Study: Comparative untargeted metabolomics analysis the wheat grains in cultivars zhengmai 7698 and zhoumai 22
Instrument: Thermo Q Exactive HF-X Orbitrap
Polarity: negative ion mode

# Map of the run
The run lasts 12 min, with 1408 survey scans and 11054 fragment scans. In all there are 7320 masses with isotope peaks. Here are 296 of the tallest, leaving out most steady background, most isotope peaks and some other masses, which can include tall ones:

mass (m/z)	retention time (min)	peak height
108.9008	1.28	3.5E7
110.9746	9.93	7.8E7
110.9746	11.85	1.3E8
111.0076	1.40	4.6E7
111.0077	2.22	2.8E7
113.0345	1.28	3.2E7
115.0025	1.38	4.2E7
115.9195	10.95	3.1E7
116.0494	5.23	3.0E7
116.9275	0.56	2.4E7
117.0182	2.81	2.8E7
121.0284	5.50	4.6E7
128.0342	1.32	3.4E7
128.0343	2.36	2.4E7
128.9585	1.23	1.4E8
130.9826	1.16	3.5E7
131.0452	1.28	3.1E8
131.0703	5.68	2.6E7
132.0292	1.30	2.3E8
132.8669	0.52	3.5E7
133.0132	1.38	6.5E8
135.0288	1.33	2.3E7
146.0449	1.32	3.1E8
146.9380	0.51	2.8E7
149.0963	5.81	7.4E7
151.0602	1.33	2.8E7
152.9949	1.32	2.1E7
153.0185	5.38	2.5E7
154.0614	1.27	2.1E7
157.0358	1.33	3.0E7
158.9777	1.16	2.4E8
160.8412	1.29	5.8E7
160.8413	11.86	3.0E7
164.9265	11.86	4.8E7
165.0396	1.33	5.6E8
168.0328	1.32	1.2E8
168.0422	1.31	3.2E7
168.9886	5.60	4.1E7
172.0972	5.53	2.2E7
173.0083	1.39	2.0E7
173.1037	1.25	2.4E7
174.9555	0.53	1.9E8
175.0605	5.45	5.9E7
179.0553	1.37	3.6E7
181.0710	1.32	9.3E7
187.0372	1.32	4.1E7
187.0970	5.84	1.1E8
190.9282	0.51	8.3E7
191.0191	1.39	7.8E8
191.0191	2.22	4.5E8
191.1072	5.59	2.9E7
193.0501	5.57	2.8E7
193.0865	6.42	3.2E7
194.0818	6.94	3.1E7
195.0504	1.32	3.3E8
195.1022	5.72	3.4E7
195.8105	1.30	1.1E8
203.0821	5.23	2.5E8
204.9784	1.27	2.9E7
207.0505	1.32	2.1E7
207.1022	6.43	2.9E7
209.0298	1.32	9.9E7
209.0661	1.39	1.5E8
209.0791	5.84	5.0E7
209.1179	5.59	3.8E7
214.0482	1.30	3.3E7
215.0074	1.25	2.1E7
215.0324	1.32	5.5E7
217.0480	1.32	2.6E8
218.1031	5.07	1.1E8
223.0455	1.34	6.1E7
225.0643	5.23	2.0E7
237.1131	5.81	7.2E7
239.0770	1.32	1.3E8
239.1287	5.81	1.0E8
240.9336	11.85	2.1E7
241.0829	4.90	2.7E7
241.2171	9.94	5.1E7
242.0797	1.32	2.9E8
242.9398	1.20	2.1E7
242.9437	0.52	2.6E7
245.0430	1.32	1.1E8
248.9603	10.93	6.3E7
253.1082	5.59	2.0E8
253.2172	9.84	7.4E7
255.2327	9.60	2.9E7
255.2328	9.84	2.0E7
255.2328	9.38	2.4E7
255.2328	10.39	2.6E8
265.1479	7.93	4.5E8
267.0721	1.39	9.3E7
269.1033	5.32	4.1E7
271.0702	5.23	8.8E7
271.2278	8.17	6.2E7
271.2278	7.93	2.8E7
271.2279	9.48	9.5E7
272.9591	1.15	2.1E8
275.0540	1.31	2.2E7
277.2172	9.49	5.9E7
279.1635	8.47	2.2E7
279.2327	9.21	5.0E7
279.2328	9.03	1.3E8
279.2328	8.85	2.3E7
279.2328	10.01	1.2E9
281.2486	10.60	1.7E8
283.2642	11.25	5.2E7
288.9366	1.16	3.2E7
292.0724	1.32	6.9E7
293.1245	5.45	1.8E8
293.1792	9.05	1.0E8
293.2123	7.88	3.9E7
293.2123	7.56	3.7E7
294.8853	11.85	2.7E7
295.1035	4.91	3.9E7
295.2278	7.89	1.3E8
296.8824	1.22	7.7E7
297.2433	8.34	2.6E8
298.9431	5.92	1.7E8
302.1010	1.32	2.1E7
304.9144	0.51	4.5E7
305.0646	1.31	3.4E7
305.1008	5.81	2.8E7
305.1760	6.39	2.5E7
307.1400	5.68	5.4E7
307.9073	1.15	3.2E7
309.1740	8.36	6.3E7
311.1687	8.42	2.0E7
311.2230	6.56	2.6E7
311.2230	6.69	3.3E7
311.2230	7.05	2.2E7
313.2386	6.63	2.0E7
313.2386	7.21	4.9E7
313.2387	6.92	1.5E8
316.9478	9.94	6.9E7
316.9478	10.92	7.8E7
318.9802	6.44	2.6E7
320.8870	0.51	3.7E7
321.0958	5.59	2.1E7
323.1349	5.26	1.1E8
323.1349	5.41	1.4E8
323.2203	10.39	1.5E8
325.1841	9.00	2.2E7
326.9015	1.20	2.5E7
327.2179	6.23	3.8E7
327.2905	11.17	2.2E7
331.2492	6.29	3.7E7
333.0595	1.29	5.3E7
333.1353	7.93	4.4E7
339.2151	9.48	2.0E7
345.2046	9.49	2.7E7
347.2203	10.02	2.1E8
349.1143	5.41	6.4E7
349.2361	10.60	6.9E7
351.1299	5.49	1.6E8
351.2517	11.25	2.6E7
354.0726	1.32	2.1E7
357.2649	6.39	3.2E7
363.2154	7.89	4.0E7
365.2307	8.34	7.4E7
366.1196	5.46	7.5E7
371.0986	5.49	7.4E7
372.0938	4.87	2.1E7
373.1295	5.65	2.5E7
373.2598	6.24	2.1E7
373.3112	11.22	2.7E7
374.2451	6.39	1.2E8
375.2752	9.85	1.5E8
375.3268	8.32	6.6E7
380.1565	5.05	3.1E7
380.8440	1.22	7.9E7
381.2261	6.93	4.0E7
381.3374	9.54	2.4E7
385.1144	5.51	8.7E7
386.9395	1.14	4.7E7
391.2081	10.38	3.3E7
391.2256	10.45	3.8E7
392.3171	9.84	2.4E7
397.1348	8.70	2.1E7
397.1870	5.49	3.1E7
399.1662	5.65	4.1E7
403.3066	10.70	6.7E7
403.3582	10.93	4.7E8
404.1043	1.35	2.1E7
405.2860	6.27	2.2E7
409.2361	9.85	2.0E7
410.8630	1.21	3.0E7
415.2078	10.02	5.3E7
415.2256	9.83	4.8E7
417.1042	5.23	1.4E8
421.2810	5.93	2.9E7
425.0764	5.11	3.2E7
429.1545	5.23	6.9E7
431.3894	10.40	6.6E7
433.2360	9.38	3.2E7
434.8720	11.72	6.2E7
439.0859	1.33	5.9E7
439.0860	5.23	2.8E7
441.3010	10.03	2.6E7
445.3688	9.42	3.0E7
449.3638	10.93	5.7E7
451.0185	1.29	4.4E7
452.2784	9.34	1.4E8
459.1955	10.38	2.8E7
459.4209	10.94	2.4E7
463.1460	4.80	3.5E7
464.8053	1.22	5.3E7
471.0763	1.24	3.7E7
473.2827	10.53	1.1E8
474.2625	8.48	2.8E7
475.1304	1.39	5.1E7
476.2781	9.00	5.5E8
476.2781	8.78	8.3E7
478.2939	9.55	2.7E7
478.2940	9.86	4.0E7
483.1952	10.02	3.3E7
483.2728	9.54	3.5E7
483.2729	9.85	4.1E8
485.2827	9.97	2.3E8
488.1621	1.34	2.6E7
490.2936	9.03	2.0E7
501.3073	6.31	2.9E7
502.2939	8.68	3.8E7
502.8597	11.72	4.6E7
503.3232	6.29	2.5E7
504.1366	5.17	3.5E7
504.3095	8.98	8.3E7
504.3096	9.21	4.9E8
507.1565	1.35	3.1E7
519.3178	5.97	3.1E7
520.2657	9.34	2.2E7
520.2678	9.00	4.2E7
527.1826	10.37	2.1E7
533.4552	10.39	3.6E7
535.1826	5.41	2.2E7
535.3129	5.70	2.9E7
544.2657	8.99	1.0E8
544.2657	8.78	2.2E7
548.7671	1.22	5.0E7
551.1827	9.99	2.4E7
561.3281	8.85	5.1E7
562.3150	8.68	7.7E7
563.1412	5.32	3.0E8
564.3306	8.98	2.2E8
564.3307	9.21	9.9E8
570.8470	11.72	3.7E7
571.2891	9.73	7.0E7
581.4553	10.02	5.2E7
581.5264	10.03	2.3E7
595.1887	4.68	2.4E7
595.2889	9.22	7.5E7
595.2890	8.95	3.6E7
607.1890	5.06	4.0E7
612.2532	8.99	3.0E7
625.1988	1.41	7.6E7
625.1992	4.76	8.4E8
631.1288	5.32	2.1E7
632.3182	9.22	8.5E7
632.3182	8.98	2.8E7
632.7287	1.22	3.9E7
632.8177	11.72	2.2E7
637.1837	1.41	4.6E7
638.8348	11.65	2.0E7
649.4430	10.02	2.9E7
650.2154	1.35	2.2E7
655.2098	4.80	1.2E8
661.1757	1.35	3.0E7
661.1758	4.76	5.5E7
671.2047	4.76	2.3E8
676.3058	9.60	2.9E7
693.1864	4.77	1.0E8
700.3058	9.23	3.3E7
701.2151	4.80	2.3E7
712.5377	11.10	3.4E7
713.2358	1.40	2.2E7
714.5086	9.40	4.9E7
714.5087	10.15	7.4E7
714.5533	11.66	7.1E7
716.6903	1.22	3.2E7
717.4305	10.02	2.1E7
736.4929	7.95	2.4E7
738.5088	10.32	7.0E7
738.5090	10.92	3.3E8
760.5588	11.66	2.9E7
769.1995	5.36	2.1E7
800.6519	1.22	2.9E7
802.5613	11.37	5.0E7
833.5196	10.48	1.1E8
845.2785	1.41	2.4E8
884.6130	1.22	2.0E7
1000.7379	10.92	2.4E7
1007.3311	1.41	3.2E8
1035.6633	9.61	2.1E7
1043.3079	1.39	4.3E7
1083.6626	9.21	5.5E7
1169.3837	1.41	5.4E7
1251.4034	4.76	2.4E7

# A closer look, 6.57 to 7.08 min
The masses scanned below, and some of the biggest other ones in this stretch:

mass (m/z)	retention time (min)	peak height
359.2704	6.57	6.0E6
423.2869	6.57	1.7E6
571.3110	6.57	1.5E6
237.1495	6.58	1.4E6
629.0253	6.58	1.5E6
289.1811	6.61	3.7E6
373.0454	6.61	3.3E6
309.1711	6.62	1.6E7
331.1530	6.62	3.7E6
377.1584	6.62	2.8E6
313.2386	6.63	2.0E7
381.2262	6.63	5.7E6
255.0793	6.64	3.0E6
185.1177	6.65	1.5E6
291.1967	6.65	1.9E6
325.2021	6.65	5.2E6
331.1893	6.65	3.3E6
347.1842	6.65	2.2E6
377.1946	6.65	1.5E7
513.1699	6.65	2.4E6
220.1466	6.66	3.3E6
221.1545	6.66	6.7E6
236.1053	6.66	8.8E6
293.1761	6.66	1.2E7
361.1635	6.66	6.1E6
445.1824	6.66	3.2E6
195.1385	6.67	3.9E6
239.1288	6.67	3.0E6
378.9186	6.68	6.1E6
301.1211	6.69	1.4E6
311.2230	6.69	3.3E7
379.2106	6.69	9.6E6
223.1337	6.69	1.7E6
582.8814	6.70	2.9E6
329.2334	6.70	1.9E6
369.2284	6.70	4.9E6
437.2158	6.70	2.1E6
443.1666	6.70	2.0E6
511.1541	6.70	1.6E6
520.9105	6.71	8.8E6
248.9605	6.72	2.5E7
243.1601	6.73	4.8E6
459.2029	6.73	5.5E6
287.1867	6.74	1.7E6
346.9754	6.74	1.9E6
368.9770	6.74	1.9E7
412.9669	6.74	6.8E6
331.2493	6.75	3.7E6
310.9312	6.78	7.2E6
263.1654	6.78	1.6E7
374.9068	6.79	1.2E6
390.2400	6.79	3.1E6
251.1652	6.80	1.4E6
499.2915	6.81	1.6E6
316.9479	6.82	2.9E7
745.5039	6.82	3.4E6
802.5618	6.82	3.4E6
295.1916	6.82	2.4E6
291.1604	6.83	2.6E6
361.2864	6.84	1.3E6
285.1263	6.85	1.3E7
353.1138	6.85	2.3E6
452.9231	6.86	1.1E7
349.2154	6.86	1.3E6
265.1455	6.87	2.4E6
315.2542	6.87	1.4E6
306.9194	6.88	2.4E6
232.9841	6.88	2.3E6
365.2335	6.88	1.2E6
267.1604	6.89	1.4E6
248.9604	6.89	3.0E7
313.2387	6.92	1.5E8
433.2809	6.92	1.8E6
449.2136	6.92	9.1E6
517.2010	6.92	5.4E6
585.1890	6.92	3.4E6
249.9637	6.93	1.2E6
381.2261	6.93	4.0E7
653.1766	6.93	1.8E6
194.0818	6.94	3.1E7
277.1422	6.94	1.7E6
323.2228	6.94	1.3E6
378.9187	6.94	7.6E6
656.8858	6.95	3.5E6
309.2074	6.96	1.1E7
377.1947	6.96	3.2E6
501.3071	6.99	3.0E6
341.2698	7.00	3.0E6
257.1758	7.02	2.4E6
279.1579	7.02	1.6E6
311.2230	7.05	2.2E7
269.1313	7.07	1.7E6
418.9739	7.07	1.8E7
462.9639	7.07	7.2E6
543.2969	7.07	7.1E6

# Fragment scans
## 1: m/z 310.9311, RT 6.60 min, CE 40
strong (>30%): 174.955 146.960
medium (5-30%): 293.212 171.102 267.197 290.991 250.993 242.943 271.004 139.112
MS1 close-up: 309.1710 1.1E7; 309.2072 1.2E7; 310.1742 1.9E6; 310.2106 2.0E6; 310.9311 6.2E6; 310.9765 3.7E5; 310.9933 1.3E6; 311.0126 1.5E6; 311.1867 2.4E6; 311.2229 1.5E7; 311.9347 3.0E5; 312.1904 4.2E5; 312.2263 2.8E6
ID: Not annotated. The spectrum may be mixed.

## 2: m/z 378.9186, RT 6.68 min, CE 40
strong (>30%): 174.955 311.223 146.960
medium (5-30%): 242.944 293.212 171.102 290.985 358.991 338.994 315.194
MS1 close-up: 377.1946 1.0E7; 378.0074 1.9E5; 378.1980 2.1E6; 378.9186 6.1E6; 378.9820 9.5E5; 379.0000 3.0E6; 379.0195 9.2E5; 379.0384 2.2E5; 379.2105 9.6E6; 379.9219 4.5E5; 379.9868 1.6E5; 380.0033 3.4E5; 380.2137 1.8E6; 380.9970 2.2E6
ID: Reads as inorganic or metal-containing ion. A better scan would help confirm this. The spectrum may be mixed.

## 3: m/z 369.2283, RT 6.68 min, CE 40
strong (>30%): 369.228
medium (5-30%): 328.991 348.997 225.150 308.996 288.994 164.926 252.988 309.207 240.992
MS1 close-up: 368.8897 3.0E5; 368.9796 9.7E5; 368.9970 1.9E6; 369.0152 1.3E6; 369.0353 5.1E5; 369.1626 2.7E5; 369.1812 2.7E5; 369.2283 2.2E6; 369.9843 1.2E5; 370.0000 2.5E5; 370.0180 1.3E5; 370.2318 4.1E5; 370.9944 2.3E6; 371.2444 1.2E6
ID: Unknown. The spectrum may be mixed.

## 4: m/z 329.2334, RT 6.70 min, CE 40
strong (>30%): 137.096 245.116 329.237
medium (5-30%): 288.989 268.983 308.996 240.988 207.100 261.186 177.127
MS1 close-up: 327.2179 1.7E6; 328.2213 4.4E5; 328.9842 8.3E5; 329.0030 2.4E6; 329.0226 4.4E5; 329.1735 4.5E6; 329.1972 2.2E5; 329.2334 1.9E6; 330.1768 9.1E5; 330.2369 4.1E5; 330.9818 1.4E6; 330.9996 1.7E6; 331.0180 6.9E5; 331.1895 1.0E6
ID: Best ion formula, uncertain: C18H33O5-. The spectrum may be mixed.

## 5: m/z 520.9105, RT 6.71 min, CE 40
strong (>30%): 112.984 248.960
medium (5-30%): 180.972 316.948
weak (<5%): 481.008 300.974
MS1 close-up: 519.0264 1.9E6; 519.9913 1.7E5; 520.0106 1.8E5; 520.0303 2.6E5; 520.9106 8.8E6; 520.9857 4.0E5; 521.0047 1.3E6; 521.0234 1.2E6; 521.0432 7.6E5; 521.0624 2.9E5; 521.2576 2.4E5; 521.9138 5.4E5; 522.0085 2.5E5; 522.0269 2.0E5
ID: Reads as inorganic or metal-containing ion.

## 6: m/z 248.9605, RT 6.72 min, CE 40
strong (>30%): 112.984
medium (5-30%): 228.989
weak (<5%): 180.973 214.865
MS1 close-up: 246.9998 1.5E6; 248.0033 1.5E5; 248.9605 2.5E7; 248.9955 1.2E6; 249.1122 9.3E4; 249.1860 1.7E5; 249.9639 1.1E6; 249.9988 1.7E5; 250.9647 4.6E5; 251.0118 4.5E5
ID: Reads as salt cluster ion (C4O4F6Na-).

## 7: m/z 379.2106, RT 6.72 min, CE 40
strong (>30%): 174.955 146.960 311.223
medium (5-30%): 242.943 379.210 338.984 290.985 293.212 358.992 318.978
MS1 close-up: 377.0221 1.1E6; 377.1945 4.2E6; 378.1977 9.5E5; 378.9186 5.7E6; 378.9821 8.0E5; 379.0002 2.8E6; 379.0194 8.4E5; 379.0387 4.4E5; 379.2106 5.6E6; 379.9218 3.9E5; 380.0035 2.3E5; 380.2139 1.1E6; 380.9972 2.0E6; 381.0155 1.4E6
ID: Ion formula C19H32NaO6-; adduct and structure open. This ion alone may not settle the call. Much of the strong signal is not assigned to this ion. The spectrum may be mixed.

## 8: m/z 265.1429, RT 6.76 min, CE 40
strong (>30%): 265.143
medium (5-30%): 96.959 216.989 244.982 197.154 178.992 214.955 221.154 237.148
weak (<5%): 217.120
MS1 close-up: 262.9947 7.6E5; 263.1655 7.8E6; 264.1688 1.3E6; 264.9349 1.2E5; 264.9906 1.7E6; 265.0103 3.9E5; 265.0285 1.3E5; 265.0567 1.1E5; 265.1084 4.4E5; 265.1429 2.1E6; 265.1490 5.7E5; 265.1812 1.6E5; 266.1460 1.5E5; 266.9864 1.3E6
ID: Best ion formula, uncertain: C15H21O4-. The spectrum may be mixed.

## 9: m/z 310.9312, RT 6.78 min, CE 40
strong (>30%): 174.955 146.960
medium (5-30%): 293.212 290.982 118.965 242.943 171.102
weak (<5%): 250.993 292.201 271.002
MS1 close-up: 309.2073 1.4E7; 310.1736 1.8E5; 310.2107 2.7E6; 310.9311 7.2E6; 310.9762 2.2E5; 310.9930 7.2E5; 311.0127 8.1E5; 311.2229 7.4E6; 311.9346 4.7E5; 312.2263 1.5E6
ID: Reads as inorganic or metal-containing ion. A better scan would help confirm this. The spectrum may be mixed.

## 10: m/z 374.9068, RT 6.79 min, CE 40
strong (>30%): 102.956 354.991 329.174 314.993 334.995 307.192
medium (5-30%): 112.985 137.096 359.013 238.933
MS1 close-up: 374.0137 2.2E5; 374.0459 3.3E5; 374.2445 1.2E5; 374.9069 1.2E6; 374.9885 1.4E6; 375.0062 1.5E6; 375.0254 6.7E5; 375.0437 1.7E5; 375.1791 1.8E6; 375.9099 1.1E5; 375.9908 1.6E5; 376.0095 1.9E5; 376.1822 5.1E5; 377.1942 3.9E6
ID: Reads as salt cluster ion (C5H5O10ClNa5-). The spectrum may be mixed.

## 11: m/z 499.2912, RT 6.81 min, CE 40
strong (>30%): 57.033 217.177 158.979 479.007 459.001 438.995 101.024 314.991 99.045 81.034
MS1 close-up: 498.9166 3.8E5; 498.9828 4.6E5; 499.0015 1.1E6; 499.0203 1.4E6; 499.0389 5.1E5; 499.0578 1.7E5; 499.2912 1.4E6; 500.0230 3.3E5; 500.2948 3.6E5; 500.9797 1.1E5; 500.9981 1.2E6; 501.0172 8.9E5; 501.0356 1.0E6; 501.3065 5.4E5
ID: Best ion formula, uncertain: C26H43O9-. Much of the strong signal is not assigned to this ion. The spectrum may be mixed.

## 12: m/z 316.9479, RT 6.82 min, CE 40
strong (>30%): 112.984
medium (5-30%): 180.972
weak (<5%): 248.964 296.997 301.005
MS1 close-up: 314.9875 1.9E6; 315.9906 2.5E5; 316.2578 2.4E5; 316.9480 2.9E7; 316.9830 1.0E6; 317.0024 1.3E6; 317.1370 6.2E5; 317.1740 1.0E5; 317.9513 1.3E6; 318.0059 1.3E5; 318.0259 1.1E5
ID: Reads as salt cluster ion (C5HO6F6Na2-).

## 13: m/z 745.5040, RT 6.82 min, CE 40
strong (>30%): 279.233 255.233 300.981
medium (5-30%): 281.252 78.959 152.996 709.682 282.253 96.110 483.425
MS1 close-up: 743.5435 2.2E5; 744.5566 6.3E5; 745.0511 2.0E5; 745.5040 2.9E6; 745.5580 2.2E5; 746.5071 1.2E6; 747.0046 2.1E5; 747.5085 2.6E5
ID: Ion formula C40H74O10P-; adduct and structure open. A better scan would help confirm this.

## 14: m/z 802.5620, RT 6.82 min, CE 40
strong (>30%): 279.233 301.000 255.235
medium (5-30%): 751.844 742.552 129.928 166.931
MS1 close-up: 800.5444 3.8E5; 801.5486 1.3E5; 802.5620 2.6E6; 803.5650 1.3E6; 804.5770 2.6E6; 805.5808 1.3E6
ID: Ion formula C43H81NO10P-; adduct and structure open. A better scan would help confirm this.

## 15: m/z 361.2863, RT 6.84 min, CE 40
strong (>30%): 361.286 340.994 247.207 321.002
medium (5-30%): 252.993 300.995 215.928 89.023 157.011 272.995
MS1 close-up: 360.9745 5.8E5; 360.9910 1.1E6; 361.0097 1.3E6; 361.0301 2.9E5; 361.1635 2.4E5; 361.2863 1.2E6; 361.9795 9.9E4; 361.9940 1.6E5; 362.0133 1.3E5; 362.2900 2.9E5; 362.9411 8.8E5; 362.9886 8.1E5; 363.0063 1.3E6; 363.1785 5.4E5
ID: No confident match or formula. The spectrum may be mixed.

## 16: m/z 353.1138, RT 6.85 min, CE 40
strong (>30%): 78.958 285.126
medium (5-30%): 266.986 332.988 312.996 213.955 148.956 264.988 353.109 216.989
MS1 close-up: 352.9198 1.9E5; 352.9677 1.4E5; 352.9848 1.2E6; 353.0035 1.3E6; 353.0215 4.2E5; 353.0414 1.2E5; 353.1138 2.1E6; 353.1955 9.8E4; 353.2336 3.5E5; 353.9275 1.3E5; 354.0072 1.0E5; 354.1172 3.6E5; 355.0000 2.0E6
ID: Best ion formula, uncertain: C15H23NaO6P-. This ion alone may not settle the call. The spectrum may be mixed.

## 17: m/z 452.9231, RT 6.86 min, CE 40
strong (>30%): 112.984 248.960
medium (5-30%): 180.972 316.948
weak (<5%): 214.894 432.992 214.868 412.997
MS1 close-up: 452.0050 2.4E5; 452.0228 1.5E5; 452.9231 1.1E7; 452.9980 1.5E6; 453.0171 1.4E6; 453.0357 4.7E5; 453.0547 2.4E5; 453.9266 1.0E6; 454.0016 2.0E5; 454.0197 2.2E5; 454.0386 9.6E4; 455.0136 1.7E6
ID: Reads as inorganic or metal-containing ion.

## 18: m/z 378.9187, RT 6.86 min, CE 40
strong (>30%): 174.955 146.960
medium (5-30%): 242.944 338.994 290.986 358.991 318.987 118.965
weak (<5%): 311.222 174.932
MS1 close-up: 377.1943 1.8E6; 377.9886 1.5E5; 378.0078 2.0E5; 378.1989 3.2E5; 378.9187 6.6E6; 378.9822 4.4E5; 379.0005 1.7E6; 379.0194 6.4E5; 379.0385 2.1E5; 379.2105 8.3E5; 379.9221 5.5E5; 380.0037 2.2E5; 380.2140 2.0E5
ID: Reads as inorganic or metal-containing ion.

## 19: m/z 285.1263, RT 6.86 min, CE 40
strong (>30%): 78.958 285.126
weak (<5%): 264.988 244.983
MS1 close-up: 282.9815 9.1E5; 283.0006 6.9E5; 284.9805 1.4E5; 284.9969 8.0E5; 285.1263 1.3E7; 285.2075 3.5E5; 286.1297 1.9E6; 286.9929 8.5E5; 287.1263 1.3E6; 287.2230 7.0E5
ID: Ion C14H22O4P-, likely [M-H]- of C14H23O4P; structure open. Class: Organic phosphoric acids and derivatives.
Peak formulas, by exact mass:
- 285.126 precursor
- 78.958 O3P-
Structure candidates for C14H23O4P [M-H]-, most likely first:
- (4-octylphenyl) dihydrogen phosphate, CCCCCCCCc1ccc(OP(=O)(O)O)cc1: 0.09
- (2,4-ditert-butylphenyl) dihydrogen phosphate, CC(C)(C)c1ccc(OP(=O)(O)O)c(C(C)(C)C)c1: 0.07
- other: 0.84

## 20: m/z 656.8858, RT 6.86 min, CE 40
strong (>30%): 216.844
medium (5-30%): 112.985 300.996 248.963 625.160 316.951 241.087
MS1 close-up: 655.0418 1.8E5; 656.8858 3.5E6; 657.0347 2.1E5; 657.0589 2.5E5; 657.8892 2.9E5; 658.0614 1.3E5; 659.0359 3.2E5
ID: Reads as inorganic or metal-containing ion.

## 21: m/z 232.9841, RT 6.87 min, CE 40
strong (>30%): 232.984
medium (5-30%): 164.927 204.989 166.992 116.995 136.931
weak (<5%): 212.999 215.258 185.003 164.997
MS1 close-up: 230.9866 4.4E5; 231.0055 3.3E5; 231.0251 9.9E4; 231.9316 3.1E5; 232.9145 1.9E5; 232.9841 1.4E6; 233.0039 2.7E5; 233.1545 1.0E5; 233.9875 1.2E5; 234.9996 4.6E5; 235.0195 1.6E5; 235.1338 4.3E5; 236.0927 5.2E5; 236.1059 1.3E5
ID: Best ion formula, uncertain: C7F7O-.

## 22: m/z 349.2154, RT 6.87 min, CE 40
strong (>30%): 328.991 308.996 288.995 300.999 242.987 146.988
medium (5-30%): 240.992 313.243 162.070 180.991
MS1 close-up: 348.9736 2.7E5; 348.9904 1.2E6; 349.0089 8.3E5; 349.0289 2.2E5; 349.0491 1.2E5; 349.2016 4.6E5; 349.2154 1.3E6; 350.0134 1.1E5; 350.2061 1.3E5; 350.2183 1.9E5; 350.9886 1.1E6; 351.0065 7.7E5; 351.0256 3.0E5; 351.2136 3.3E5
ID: Best ion formula, uncertain: C18H34ClO4-. This ion alone may not settle the call. Much of the strong signal is not assigned to this ion. The spectrum may be mixed.

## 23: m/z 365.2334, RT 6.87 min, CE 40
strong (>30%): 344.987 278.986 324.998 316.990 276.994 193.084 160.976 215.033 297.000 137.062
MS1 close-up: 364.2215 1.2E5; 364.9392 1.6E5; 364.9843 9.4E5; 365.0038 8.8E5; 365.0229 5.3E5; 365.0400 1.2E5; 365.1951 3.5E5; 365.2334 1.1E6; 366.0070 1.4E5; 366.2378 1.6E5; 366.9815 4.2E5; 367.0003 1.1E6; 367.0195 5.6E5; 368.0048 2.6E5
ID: No confident match or formula. The spectrum may be mixed.

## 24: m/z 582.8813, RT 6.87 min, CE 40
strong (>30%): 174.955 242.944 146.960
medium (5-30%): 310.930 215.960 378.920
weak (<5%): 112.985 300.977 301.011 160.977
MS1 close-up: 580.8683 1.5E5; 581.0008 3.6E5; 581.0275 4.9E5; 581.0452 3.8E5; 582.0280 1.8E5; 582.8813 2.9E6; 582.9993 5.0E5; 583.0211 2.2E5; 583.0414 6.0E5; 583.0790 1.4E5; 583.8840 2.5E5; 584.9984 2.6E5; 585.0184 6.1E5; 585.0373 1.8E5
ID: Reads as inorganic or metal-containing ion.

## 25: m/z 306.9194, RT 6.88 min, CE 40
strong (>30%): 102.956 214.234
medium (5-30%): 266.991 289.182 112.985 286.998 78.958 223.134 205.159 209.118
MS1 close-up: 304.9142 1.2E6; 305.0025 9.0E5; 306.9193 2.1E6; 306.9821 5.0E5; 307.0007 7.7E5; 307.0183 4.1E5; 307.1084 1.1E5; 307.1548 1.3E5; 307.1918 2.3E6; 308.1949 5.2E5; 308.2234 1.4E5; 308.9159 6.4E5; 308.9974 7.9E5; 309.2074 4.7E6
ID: Reads as inorganic or metal-containing ion. A better scan would help confirm this. The spectrum may be mixed.

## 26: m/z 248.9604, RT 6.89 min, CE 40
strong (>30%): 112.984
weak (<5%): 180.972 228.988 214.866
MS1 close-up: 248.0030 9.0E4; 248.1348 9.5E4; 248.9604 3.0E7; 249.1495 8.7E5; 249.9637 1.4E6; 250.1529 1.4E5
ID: Reads as salt cluster ion (C4O4F6Na-).

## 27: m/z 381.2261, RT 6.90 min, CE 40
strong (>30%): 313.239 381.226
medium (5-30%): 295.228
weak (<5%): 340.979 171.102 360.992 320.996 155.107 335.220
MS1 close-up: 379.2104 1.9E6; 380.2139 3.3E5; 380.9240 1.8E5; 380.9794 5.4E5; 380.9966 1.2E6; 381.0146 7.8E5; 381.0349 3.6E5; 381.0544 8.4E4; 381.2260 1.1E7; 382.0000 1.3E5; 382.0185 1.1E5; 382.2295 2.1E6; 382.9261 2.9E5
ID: Ion formula C19H34NaO6-; adduct and structure open. This ion alone may not settle the call.

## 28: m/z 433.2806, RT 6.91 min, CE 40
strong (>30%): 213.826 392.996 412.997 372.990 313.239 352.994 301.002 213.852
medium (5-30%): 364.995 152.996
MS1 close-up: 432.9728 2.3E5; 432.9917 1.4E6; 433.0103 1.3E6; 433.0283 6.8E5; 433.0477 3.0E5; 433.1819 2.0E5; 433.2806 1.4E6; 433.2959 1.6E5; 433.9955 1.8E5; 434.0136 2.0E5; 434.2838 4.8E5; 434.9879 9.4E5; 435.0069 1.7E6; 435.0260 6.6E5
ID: Ion formula C22H41O8-; adduct and structure open. This ion alone may not settle the call. Much of the strong signal is not assigned to this ion. The spectrum may be mixed.

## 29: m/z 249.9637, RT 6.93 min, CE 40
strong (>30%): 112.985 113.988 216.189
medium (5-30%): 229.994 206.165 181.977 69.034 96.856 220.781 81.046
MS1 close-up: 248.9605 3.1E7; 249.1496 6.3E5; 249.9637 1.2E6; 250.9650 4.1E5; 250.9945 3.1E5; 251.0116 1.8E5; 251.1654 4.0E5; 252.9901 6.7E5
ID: Unassigned.

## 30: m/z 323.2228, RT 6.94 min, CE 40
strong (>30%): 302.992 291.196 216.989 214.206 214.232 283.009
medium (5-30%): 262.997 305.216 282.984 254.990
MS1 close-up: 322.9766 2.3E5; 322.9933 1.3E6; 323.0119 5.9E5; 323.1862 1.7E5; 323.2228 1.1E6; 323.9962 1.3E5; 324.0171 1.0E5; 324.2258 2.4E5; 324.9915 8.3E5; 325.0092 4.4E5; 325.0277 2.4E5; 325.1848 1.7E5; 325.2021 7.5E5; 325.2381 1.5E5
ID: No annotation. The spectrum may be mixed.

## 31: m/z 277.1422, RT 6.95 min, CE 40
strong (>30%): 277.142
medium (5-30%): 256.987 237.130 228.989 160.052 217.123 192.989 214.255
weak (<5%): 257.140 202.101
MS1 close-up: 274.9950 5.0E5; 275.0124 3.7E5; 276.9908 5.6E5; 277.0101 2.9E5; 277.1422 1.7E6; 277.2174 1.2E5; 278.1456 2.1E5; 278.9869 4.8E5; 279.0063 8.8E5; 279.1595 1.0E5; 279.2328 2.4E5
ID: Best ion formula, uncertain: C16H21O4-.

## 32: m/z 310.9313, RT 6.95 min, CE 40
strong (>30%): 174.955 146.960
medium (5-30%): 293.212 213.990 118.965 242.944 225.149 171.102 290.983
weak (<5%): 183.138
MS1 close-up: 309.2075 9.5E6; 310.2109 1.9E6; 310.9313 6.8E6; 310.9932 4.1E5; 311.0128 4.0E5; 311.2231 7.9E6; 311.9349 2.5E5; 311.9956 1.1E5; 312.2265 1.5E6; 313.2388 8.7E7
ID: Reads as inorganic or metal-containing ion. The spectrum may be mixed.

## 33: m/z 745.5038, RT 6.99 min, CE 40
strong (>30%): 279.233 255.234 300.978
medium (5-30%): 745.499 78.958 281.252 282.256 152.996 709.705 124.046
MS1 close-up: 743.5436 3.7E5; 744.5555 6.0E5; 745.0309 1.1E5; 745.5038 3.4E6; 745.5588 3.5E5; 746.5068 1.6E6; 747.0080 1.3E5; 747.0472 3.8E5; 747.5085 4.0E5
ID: Ion formula C40H74O10P-; adduct and structure open. A better scan would help confirm this.

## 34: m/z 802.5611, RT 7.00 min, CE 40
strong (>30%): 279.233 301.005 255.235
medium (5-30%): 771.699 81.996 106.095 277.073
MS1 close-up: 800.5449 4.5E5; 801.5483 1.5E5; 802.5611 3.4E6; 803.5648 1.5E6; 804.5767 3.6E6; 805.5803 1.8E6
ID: Ion formula C43H81NO10P-; adduct and structure open.

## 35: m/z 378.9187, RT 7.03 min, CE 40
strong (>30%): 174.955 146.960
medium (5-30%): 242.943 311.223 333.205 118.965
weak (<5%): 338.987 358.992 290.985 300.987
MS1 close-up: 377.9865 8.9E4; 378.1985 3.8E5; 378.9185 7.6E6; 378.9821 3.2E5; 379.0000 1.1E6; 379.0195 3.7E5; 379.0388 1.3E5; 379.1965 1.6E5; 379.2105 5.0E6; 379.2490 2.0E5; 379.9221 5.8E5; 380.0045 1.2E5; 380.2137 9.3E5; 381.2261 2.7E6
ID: Reads as inorganic or metal-containing ion. The spectrum may be mixed.

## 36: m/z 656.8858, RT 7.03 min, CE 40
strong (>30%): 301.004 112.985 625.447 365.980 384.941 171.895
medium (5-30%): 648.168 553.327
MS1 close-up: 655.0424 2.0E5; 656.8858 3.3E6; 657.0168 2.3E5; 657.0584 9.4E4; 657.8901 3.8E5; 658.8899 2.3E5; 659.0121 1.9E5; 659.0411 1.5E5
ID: Reads as inorganic or metal-containing ion. A better scan would help confirm this.

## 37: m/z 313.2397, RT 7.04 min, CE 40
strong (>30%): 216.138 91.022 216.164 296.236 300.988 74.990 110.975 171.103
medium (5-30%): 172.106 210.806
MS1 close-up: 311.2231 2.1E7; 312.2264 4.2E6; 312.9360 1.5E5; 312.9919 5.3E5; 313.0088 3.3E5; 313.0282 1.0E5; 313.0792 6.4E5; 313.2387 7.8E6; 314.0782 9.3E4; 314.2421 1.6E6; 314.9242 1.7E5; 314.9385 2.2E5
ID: Best ion formula, uncertain: C18H33O4-. A better scan would help confirm this. Much of the strong signal is not assigned to this ion.

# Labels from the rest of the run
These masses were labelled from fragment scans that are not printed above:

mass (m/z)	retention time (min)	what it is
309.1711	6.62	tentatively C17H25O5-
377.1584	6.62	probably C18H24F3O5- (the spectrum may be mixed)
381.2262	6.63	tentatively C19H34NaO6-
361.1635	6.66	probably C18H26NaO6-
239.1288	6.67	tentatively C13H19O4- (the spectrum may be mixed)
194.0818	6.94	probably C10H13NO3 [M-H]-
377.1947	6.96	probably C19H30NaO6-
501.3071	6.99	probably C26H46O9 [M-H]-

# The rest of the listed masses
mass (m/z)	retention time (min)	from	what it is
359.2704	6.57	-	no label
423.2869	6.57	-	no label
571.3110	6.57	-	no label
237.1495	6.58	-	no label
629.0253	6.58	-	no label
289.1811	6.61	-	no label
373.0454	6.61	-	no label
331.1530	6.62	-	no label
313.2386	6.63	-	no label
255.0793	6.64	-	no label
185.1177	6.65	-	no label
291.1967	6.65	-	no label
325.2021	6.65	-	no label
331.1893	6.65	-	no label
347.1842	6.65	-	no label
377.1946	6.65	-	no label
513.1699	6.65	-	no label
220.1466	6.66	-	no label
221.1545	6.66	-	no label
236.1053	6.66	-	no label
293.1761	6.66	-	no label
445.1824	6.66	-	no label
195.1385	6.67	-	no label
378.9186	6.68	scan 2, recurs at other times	probably an inorganic or metal-containing ion (perhaps background, or a peak's tail)
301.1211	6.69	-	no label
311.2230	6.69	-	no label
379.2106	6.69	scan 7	probably C19H32NaO6- (the spectrum may be mixed)
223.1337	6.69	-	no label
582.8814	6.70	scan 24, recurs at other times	probably an inorganic or metal-containing ion (perhaps background, or a peak's tail)
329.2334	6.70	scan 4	tentatively C18H33O5- (the spectrum may be mixed)
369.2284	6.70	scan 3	no label
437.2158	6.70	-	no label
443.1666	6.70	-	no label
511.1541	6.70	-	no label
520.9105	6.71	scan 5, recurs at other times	probably an inorganic or metal-containing ion (perhaps background, or a peak's tail)
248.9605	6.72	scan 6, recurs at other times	probably a salt cluster ion (perhaps background, or a peak's tail)
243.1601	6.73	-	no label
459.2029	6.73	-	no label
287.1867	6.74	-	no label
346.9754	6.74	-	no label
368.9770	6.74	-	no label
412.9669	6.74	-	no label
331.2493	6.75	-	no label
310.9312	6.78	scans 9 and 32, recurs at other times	probably an inorganic or metal-containing ion (perhaps background, or a peak's tail)
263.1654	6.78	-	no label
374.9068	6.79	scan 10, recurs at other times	probably a salt cluster ion (perhaps background, or a peak's tail)
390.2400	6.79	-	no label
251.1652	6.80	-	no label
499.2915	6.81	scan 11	tentatively C26H43O9- (the spectrum may be mixed)
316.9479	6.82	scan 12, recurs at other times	probably a salt cluster ion (perhaps background, or a peak's tail)
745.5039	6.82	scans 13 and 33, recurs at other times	probably C40H74O10P- (perhaps background, or a peak's tail)
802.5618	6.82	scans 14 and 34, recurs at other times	probably C43H81NO10P- (perhaps background, or a peak's tail)
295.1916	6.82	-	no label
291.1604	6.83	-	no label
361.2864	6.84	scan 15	no label
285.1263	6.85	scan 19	probably C14H23O4P [M-H]-
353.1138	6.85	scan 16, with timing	probably [M-H+HCOONa]- of the molecule that gives 285.1263 (C14H23O4P)
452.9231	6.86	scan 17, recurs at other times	probably an inorganic or metal-containing ion (perhaps background, or a peak's tail)
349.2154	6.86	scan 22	tentatively C18H34ClO4- (the spectrum may be mixed)
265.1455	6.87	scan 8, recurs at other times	tentatively C15H21O4- (the spectrum may be mixed) (perhaps background, or a peak's tail)
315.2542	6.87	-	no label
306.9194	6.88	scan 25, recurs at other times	probably an inorganic or metal-containing ion (perhaps background, or a peak's tail)
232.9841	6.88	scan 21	tentatively C7F7O-
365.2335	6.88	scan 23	no label
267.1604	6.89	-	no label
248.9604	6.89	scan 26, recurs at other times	probably a salt cluster ion (perhaps background, or a peak's tail)
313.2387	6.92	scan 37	tentatively C18H33O4- (the spectrum may be mixed)
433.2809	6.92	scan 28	probably C22H41O8- (the spectrum may be mixed)
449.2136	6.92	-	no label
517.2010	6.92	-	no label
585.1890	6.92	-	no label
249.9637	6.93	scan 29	no label
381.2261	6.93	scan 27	probably C19H34NaO6-
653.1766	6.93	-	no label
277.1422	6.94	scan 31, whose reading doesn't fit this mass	no label
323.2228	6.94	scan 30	no label
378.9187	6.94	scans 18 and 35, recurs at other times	probably an inorganic or metal-containing ion (perhaps background, or a peak's tail)
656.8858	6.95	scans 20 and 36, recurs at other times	probably an inorganic or metal-containing ion (perhaps background, or a peak's tail)
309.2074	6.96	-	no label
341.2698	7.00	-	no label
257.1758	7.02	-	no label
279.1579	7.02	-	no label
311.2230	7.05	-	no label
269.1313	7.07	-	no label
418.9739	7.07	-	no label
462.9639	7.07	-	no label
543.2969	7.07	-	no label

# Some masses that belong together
- At 6.85 min, 2 masses probably come from one molecule, C14H23O4P: 285.1263 [M-H]- and 353.1138 [M-H+HCOONa]-.